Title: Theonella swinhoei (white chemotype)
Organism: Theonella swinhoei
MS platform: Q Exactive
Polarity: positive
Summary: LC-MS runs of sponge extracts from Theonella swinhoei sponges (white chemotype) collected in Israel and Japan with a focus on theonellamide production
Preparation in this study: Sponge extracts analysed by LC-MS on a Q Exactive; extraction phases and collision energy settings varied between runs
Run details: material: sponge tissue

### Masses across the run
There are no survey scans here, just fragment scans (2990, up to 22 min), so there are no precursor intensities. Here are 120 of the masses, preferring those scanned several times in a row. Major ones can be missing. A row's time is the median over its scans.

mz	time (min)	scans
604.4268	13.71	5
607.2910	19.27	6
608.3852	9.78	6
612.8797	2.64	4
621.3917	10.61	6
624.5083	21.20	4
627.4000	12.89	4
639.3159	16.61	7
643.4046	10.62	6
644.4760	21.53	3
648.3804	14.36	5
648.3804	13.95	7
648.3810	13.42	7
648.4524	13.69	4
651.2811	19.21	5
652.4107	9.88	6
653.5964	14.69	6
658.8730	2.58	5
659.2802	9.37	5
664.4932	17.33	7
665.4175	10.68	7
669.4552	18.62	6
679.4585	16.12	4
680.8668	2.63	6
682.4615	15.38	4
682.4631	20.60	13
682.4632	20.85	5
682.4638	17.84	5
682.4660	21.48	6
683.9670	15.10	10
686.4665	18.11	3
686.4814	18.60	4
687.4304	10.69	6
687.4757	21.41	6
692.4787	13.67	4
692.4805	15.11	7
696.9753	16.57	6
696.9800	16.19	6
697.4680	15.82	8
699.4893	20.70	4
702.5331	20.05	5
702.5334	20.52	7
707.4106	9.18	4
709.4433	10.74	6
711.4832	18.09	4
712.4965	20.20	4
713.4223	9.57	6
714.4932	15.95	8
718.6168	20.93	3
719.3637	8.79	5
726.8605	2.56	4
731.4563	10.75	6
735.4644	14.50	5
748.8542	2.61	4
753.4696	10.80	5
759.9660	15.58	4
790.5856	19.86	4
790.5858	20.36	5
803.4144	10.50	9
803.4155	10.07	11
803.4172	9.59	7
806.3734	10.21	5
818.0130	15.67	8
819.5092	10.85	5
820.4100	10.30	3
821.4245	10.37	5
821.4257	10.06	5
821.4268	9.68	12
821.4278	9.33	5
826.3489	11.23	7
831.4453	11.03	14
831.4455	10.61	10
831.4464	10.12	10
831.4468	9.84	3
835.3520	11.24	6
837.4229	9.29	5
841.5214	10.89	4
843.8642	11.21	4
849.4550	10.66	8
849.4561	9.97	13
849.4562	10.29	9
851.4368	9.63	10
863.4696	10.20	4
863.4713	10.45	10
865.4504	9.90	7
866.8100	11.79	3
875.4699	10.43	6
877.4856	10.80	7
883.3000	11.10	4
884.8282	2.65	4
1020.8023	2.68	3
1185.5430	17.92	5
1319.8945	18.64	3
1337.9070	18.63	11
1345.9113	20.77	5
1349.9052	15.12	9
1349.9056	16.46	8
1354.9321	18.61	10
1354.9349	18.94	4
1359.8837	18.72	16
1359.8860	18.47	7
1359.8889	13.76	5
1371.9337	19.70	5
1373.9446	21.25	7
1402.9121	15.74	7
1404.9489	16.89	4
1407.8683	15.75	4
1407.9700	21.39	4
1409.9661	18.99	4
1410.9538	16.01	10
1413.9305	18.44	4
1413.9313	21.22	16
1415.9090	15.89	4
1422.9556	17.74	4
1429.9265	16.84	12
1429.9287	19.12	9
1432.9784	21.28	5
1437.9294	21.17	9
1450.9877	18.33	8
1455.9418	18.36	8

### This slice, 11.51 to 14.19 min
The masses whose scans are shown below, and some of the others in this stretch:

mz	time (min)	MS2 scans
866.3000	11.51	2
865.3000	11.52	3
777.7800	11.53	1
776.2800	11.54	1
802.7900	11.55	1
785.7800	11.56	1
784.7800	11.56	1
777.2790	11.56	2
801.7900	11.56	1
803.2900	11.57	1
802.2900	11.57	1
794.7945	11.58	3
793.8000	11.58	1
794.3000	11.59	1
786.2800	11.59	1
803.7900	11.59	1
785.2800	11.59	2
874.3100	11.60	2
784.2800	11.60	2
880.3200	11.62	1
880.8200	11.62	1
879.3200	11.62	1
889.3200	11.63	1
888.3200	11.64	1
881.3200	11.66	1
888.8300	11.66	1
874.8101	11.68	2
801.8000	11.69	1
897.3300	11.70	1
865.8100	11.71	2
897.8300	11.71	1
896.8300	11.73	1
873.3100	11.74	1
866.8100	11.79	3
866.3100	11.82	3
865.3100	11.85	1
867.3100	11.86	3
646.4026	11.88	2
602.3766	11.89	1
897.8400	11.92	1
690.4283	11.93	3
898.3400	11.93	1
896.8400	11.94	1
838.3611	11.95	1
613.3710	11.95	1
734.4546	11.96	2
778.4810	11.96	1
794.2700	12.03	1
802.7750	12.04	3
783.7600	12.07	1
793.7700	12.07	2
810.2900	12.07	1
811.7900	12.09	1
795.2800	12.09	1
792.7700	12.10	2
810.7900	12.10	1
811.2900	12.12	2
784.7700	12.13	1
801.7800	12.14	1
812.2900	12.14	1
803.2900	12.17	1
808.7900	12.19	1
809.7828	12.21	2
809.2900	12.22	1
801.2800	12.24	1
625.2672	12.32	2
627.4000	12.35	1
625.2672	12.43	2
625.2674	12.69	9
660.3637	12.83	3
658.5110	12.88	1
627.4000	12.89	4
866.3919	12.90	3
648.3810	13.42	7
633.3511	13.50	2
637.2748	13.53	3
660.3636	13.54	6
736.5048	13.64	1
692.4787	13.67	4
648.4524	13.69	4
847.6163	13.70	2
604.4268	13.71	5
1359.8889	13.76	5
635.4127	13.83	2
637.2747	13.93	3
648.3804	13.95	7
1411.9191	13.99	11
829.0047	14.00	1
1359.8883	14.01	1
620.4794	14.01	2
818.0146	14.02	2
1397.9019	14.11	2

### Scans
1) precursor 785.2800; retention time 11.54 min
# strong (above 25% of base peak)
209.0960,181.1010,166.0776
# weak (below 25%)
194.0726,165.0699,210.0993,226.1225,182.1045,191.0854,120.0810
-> Low-mass fragments fit 120.0810 C8H10N+. No formula scored well. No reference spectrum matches.

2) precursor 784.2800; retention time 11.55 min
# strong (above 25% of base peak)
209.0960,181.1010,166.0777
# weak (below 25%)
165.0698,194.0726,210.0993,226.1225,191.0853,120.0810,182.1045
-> Low-mass fragments fit 120.0810 C8H10N+. No formula scored well. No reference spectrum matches.

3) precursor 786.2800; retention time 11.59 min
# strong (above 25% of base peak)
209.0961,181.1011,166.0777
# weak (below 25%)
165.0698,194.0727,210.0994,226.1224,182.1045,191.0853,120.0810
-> Low-mass fragments fit 120.0810 C8H10N+. No formula scored well. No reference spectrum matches.

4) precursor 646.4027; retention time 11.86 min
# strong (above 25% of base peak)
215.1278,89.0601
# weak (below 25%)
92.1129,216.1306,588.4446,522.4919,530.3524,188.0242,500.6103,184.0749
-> Ion C29H60NO14+, likely [M+NH4]+ of C29H56O14; structure open. This scan alone may not settle the call. Estimated probability 0.83.
Structure candidates for C29H56O14 [M+NH4]+, most likely first: O=C(O)CCCCCCCC(=O)OCCOCCOCCOCCOCCOCCOCCOCCOCCOCCO (in silico), p=0.13; none of these, p=0.87
Peak assignments: 89.0601 C4H9O2+; 215.1278 C11H19O4+

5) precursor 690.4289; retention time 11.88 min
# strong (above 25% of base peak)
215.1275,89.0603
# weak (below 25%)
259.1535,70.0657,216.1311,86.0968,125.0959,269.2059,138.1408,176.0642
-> Low-mass fragments fit 89.0603 C4H9O2+, 86.0968 C5H12N+, 70.0657 C4H8N+. Often a marker: 89.0603 (polyethylene glycol unit); isomers are possible. No formula scored well. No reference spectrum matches.

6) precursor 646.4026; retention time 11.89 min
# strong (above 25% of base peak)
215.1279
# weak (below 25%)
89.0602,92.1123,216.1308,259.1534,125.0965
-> Ion C29H60NO14+, likely [M+NH4]+ of C29H56O14; structure open. This scan alone may not settle the call. Estimated probability 0.87.
Structure candidates for C29H56O14 [M+NH4]+, most likely first: O=C(O)CCCCCCCC(=O)OCCOCCOCCOCCOCCOCCOCCOCCOCCOCCO (in silico), p=0.13; none of these, p=0.87
Peak assignments: 89.0602 C4H9O2+; 125.0965 C8H13O+; 215.1279 C11H19O4+

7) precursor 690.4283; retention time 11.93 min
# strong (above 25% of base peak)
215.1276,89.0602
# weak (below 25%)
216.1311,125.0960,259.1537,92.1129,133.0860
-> Ion C31H64NO15+, likely [M+NH4]+ of C31H60O15; structure open.

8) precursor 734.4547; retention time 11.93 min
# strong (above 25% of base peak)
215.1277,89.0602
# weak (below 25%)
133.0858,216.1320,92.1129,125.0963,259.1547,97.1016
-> Ion C33H68NO16+, likely [M+NH4]+ of C33H64O16; structure open. Estimated probability 0.83.
Peak assignments: 89.0602 C4H9O2+; 97.1016 C7H13+; 125.0963 C8H13O+; 133.0858 C6H13O3+; 215.1277 C11H19O4+; 259.1547 C13H23O5+

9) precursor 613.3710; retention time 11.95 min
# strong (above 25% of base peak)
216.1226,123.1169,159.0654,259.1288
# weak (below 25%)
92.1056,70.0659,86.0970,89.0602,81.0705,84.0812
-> Low-mass fragments fit 123.1169 C9H15+, 89.0602 C4H9O2+, 86.0970 C5H12N+, 84.0812 C5H10N+, 81.0705 C6H9+, 70.0659 C4H8N+. Often a marker: 70.0659 (proline immonium); isomers are possible. No formula scored well. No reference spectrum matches.

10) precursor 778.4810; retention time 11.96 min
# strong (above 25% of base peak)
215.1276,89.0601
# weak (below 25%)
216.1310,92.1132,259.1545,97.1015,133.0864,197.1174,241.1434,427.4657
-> Ion C35H72NO17+, likely [M+NH4]+ of C35H68O17; structure open.

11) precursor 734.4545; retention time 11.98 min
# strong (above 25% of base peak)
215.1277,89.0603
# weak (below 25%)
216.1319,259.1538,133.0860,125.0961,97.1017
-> Ion C33H68NO16+, likely [M+NH4]+ of C33H64O16; structure open. Estimated probability 0.83.
Peak assignments: 89.0603 C4H9O2+; 97.1017 C7H13+; 125.0961 C8H13O+; 133.0860 C6H13O3+; 215.1277 C11H19O4+

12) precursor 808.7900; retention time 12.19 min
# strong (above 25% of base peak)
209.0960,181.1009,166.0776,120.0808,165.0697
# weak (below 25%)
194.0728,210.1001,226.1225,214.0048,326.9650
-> Ion formula probably C55H102NO2+.

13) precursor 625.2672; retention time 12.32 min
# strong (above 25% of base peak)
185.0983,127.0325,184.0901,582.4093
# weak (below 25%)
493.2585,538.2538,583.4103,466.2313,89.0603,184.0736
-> Low-mass fragments fit 89.0603 C4H9O2+. No formula scored well. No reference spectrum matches.

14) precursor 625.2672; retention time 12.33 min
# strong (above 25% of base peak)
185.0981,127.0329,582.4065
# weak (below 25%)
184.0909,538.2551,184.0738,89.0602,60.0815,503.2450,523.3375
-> Low-mass fragments fit 89.0602 C4H9O2+, 60.0815 C3H10N+. No formula scored well. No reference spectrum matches.

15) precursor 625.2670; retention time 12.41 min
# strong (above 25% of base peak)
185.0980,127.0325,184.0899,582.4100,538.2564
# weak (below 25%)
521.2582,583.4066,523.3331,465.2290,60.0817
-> Low-mass fragments fit 60.0817 C3H10N+. No formula scored well. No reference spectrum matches.

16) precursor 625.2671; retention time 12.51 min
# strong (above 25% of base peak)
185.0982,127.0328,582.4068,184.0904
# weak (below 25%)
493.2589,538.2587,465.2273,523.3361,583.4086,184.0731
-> No formula scored well. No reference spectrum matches.

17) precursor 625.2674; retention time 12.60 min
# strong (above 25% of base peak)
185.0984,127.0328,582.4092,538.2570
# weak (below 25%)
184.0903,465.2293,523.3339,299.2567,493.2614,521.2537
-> No formula scored well. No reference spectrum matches.

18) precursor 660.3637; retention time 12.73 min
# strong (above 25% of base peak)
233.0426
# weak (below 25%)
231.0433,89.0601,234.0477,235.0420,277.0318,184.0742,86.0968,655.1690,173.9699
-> Low-mass fragments fit 89.0601 C4H9O2+, 86.0968 C5H12N+. Often a marker: 89.0601 (polyethylene glycol unit); isomers are possible. Candidate ion formulas, none certain: C34H56NNaO8P+, score 0.12. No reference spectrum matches.

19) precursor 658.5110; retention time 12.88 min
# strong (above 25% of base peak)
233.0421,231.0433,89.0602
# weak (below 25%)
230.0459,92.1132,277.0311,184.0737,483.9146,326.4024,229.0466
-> Low-mass fragments fit 89.0602 C4H9O2+. Often a marker: 89.0602 (polyethylene glycol unit); isomers are possible. No formula scored well. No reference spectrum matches.

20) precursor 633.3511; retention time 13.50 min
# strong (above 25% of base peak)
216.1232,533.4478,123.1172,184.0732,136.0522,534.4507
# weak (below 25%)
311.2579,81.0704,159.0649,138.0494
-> Low-mass fragments fit 123.1172 C9H15+, 81.0704 C6H9+. No formula scored well. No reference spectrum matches.

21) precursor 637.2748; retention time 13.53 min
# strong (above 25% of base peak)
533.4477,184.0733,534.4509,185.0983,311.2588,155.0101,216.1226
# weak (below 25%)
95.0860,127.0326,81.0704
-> Low-mass fragments fit 95.0860 C7H11+, 81.0704 C6H9+. No formula scored well. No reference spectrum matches.

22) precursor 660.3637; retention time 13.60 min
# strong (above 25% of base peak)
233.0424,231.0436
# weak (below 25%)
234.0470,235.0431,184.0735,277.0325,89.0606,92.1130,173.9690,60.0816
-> Low-mass fragments fit 89.0606 C4H9O2+, 60.0816 C3H10N+. No formula scored well. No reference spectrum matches.

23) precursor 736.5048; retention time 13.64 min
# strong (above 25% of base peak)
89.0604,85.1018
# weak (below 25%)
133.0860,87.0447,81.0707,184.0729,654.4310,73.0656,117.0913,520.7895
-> Ion C34H74NO15+, likely [M+NH4]+ of C34H70O15; structure open. Estimated probability 0.83. Class: Organooxygen compounds.
Structure candidates for C34H70O15 [M+NH4]+, most likely first: CCCCCCOCCOCCOCCOCCOCCOCCOCCOCCOCCOCCOCCOCCOCCOCCO (in silico), p=0.16; none of these, p=0.84
Peak assignments: 73.0656 C4H9O+; 81.0707 C6H9+; 85.1018 C6H13+; 87.0447 C4H7O2+; 89.0604 C4H9O2+; 117.0913 C6H13O2+; 133.0860 C6H13O3+

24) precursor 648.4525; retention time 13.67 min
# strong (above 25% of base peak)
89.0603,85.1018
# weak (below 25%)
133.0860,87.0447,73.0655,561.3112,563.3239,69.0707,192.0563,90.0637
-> Ion C30H66NO13+, likely [M+NH4]+ of C30H62O13; structure open. Estimated probability 0.94. Class: Organooxygen compounds.
Structure candidates for C30H62O13 [M+NH4]+, most likely first: CCCCCCOCCOCCOCCOCCOCCOCCOCCOCCOCCOCCOCCOCCO, p=0.34; none of these, p=0.66
Peak assignments: 69.0707 C5H9+; 73.0655 C4H9O+; 85.1018 C6H13+; 87.0447 C4H7O2+; 89.0603 C4H9O2+; 133.0860 C6H13O3+

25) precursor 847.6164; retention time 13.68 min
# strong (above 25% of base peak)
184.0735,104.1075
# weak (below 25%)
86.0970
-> Low-mass fragments fit 104.1075 C5H14NO+, 86.0970 C5H12N+. Often a marker: 104.1075 (choline); isomers are possible. No formula scored well. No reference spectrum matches.

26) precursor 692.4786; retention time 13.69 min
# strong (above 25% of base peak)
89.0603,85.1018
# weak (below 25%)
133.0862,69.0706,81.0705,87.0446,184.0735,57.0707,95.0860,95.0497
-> Ion C32H70NO14+, likely [M+NH4]+ of C32H66O14; structure open. Estimated probability 0.84. Class: Organooxygen compounds.
Structure candidates for C32H66O14 [M+NH4]+, most likely first: CCCCCCOCCOCCOCCOCCOCCOCCOCCOCCOCCOCCOCCOCCOCCO (in silico), p=0.16; none of these, p=0.84
Peak assignments: 57.0707 C4H9+; 69.0706 C5H9+; 81.0705 C6H9+; 85.1018 C6H13+; 87.0446 C4H7O2+; 89.0603 C4H9O2+; 95.0497 C6H7O+; 95.0860 C7H11+; 133.0862 C6H13O3+

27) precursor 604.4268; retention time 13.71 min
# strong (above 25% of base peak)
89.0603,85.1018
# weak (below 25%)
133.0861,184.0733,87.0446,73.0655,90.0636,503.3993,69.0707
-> Ion C28H62NO12+, likely [M+NH4]+ of C28H58O12; structure open. Estimated probability 0.96. Class: Organooxygen compounds.
Structure candidates for C28H58O12 [M+NH4]+, most likely first: CCCCCCOCCOCCOCCOCCOCCOCCOCCOCCOCCOCCOCCO, p=0.49; CCC(C)CCOCCOCCOCCOCCOCCOCCOCCOCCOCCOCCOCCO (in silico), p=0.04; none of these, p=0.47
Peak assignments: 69.0707 C5H9+; 73.0655 C4H9O+; 85.1018 C6H13+; 87.0446 C4H7O2+; 89.0603 C4H9O2+; 133.0861 C6H13O3+

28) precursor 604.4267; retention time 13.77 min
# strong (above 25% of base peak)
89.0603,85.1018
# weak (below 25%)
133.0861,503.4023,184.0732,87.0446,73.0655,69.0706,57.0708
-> Ion C28H62NO12+, likely [M+NH4]+ of C28H58O12; structure open. Estimated probability 0.95. Class: Organooxygen compounds.
Structure candidates for C28H58O12 [M+NH4]+, most likely first: CCCCCCOCCOCCOCCOCCOCCOCCOCCOCCOCCOCCOCCO, p=0.49; CCC(C)CCOCCOCCOCCOCCOCCOCCOCCOCCOCCOCCOCCO (in silico), p=0.04; none of these, p=0.47
Peak assignments: 57.0708 C4H9+; 69.0706 C5H9+; 73.0655 C4H9O+; 85.1018 C6H13+; 87.0446 C4H7O2+; 89.0603 C4H9O2+; 133.0861 C6H13O3+

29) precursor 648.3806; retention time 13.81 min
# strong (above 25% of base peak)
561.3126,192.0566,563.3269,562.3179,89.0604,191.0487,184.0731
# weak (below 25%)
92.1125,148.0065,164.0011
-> Low-mass fragments fit 89.0604 C4H9O2+. Often a marker: 89.0604 (polyethylene glycol unit); isomers are possible. No formula scored well. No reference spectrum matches.

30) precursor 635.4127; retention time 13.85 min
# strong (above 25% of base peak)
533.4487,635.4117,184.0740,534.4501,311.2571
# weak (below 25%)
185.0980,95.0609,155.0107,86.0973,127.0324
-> Low-mass fragments fit 95.0609 C5H7N2+, 86.0973 C5H12N+. No formula scored well. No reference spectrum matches.

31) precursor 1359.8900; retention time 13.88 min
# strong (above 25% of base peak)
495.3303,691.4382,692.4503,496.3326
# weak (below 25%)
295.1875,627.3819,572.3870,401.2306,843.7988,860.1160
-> Ion formula probably C74H128NaO20+. This scan alone may not settle the call.

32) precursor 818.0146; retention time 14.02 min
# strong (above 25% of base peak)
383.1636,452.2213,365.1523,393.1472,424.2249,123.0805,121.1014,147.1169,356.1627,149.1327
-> Low-mass fragments fit 149.1327 C11H17+, 147.1169 C11H15+, 121.1014 C9H13+. No formula scored well. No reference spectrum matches.

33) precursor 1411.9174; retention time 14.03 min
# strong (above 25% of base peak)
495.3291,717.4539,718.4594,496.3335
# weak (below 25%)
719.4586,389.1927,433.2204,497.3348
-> Ion formula probably C78H132NaO20+.

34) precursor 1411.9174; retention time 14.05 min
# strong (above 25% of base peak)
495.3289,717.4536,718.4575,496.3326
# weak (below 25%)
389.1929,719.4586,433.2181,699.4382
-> Ion formula probably C78H132NaO20+.

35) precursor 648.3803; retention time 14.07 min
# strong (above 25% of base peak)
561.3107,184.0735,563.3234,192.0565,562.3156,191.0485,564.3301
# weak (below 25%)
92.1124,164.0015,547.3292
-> No formula scored well. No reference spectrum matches.

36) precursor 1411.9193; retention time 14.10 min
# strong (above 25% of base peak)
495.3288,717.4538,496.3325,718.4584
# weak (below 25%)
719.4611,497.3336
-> Ion formula probably C78H132NaO20+.

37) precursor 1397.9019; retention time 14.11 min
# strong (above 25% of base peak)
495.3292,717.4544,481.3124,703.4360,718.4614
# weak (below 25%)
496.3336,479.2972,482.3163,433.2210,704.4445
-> [M+Na]+ of C77H130O20; a weak lead is swinholide B, COC1CC(C)OC(CCC(C)C(O)C(C)C2OC(=O)C=CC(C)=CCC(O)CC3C=CCC(CC(OC)C(C)C(O)CC(O)C(C)C(C(C)C(O)C(C)CCC4CC(OC)CC(C)O4)OC(=O)C=CC(C)=CCC(O)CC4C=CCC(CC(OC)CC(O)CC(O)C2C)O4)O3)C1 or something close to it. Estimated probability 0.51.
Peak assignments: 433.2210 C22H34NaO7+; 479.2972 C34H39O2+; 481.3124 C34H41O2+

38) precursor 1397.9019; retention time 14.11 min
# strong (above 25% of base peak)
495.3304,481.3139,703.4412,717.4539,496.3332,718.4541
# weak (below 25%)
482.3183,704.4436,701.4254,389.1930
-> Ion formula probably C77H130NaO20+. Estimated probability 0.70.
Structure candidates for C77H130O20 [M+Na]+, most likely first: COC1CC(C)OC(CCC(C)C(O)C(C)C2CC(O)CC(O)C(C)C(OC)CC3CC=CC(CC(O)CC=C(C)C=CC(=O)OC(C(C)CCC4CC(OC)CC(C)O4)C(C)C(O)C(C)C(O)CC(O)C(C)C(OC)CC4CC=CC(CC(O)CC=C(C)C=CC(=O)O2)O4)O3)C1, p=0.19; swinholide G, COC1CC(C)OC(CCC(C)C(O)C(C)C2CC(O)CC(O)C(C)C(OC)CC3CC=CC(CC(O)CC=C(C)C=CC(=O)OC(C(C)C(O)C(C)CCC4CC(OC)CC(C)O4)C(C)C(O)CC(O)C(C)C(OC)CC4CC=CC(CC(O)CC=C(C)C=CC(=O)O2)O4)O3)C1, p=0.11; swinholide B, COC1CC(C)OC(CCC(C)C(O)C(C)C2OC(=O)C=CC(C)=CCC(O)CC3C=CCC(CC(OC)C(C)C(O)CC(O)C(C)C(C(C)C(O)C(C)CCC4CC(OC)CC(C)O4)OC(=O)C=CC(C)=CCC(O)CC4C=CCC(CC(OC)CC(O)CC(O)C2C)O4)O3)C1, p=0.11; Swinholide C/G, COC1CC(C)OC(CCC(C)C(O)C(C)C2OC(=O)C=CC(C)=CCC(O)CC3C=CCC(CC(OC)C(C)C(O)CC(O)C(C)C(C(C)C(O)C(C)CCC4CC(O)CC(C)O4)OC(=O)C=CC(C)=CCC(O)CC4C=CCC(CC(OC)C(C)C(O)CC(O)C2C)O4)O3)C1, p=0.08; swinholide D, COC1CC(C)OC(CCC(C)C(O)C(C)C2OC(=O)C=CC(C)=CCC(O)CC3C=CCC(CC(OC)C(C)C(O)CC(O)C(C)C(C(C)C(O)C(C)CCC4CC(OC)CC(C)O4)OC(=O)C=CC(C)=CCC(O)CC4C=CCC(CC(O)C(C)C(O)CC(O)C2C)O4)O3)C1, p=0.04; none of these, p=0.47
Peak assignments: 389.1930 C29H25O+; 495.3304 C26H48NaO7+

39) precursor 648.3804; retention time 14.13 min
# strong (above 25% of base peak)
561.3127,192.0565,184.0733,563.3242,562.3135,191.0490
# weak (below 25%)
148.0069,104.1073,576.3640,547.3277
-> Low-mass fragments fit 104.1073 C5H14NO+. No formula scored well. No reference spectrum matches.

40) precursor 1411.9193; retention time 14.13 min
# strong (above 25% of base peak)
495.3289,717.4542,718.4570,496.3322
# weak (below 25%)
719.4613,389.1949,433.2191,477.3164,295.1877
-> Ion formula probably C78H132NaO20+.

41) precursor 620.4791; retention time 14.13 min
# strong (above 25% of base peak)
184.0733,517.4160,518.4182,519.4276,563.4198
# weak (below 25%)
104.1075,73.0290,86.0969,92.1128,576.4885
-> Low-mass fragments fit 104.1075 C5H14NO+, 86.0969 C5H12N+, 73.0290 C3H5O2+. Often a marker: 104.1075 (choline); isomers are possible. No formula scored well. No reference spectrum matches.

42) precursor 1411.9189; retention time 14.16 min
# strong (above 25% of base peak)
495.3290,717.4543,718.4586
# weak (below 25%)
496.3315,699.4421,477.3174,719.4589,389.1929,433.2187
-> Ion formula probably C78H132NaO20+.

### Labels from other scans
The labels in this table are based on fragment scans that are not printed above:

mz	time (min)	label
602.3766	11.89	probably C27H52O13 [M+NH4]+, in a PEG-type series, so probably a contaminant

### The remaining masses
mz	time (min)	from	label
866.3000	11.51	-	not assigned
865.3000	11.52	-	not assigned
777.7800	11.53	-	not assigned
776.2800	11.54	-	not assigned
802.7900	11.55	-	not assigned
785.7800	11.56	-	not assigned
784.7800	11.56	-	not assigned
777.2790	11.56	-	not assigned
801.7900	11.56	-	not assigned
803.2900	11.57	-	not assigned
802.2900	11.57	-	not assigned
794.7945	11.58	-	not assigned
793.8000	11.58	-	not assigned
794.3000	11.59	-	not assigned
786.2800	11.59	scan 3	not assigned
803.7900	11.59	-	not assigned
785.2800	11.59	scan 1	not assigned
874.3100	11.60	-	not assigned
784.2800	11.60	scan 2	not assigned
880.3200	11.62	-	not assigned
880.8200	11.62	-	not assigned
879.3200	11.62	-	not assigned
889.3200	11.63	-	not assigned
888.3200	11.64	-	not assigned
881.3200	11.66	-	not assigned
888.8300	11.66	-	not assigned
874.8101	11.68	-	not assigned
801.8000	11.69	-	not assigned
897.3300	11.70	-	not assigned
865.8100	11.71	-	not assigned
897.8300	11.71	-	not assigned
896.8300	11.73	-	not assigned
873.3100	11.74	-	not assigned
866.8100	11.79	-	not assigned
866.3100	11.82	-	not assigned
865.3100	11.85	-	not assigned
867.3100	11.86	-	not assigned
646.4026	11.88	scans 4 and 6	probably C29H56O14 [M+NH4]+, in a PEG-type series, so probably a contaminant
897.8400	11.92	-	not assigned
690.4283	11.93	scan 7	probably C31H60O15 [M+NH4]+, in a PEG-type series, so probably a contaminant
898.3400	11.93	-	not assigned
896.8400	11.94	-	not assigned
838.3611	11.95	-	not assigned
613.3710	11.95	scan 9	not assigned
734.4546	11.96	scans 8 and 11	probably C33H64O16 [M+NH4]+, in a PEG-type series, so probably a contaminant
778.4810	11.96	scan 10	probably C35H68O17 [M+NH4]+, in a PEG-type series, so probably a contaminant
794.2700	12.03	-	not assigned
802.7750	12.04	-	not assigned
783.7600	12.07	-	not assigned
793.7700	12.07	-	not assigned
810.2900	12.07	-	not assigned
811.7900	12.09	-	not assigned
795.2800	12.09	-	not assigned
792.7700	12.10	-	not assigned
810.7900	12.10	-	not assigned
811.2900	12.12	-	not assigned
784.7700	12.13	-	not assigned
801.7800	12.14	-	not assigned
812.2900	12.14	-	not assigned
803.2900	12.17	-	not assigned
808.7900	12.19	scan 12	tentatively C55H102NO2+
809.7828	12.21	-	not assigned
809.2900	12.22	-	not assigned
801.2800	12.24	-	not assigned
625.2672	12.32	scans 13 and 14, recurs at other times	not assigned (perhaps background, or a peak's tail)
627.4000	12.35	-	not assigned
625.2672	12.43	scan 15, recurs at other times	not assigned (perhaps background, or a peak's tail)
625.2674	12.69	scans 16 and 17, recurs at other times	not assigned (perhaps background, or a peak's tail)
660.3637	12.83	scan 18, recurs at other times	not assigned (perhaps background, or a peak's tail)
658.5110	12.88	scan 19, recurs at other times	not assigned (perhaps background, or a peak's tail)
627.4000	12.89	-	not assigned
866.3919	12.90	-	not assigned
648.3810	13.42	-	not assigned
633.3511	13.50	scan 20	not assigned
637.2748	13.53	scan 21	not assigned
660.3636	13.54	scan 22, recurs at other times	not assigned (perhaps background, or a peak's tail)
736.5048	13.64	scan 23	probably C34H70O15 [M+NH4]+
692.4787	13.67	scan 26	probably C32H66O14 [M+NH4]+
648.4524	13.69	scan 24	probably C30H62O13 [M+NH4]+
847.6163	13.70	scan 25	not assigned
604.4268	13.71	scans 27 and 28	probably C28H58O12 [M+NH4]+
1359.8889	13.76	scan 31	tentatively C74H128NaO20+
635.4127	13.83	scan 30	not assigned
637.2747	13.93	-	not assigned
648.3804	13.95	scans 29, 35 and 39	not assigned
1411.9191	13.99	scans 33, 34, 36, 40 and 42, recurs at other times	tentatively C78H132NaO20+ (perhaps background, or a peak's tail)
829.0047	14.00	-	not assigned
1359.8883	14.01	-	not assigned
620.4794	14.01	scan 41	not assigned
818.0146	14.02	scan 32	not assigned
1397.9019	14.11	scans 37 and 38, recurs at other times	tentatively swinholide B or an isomer, C77H130O20 [M+Na]+ (perhaps background, or a peak's tail)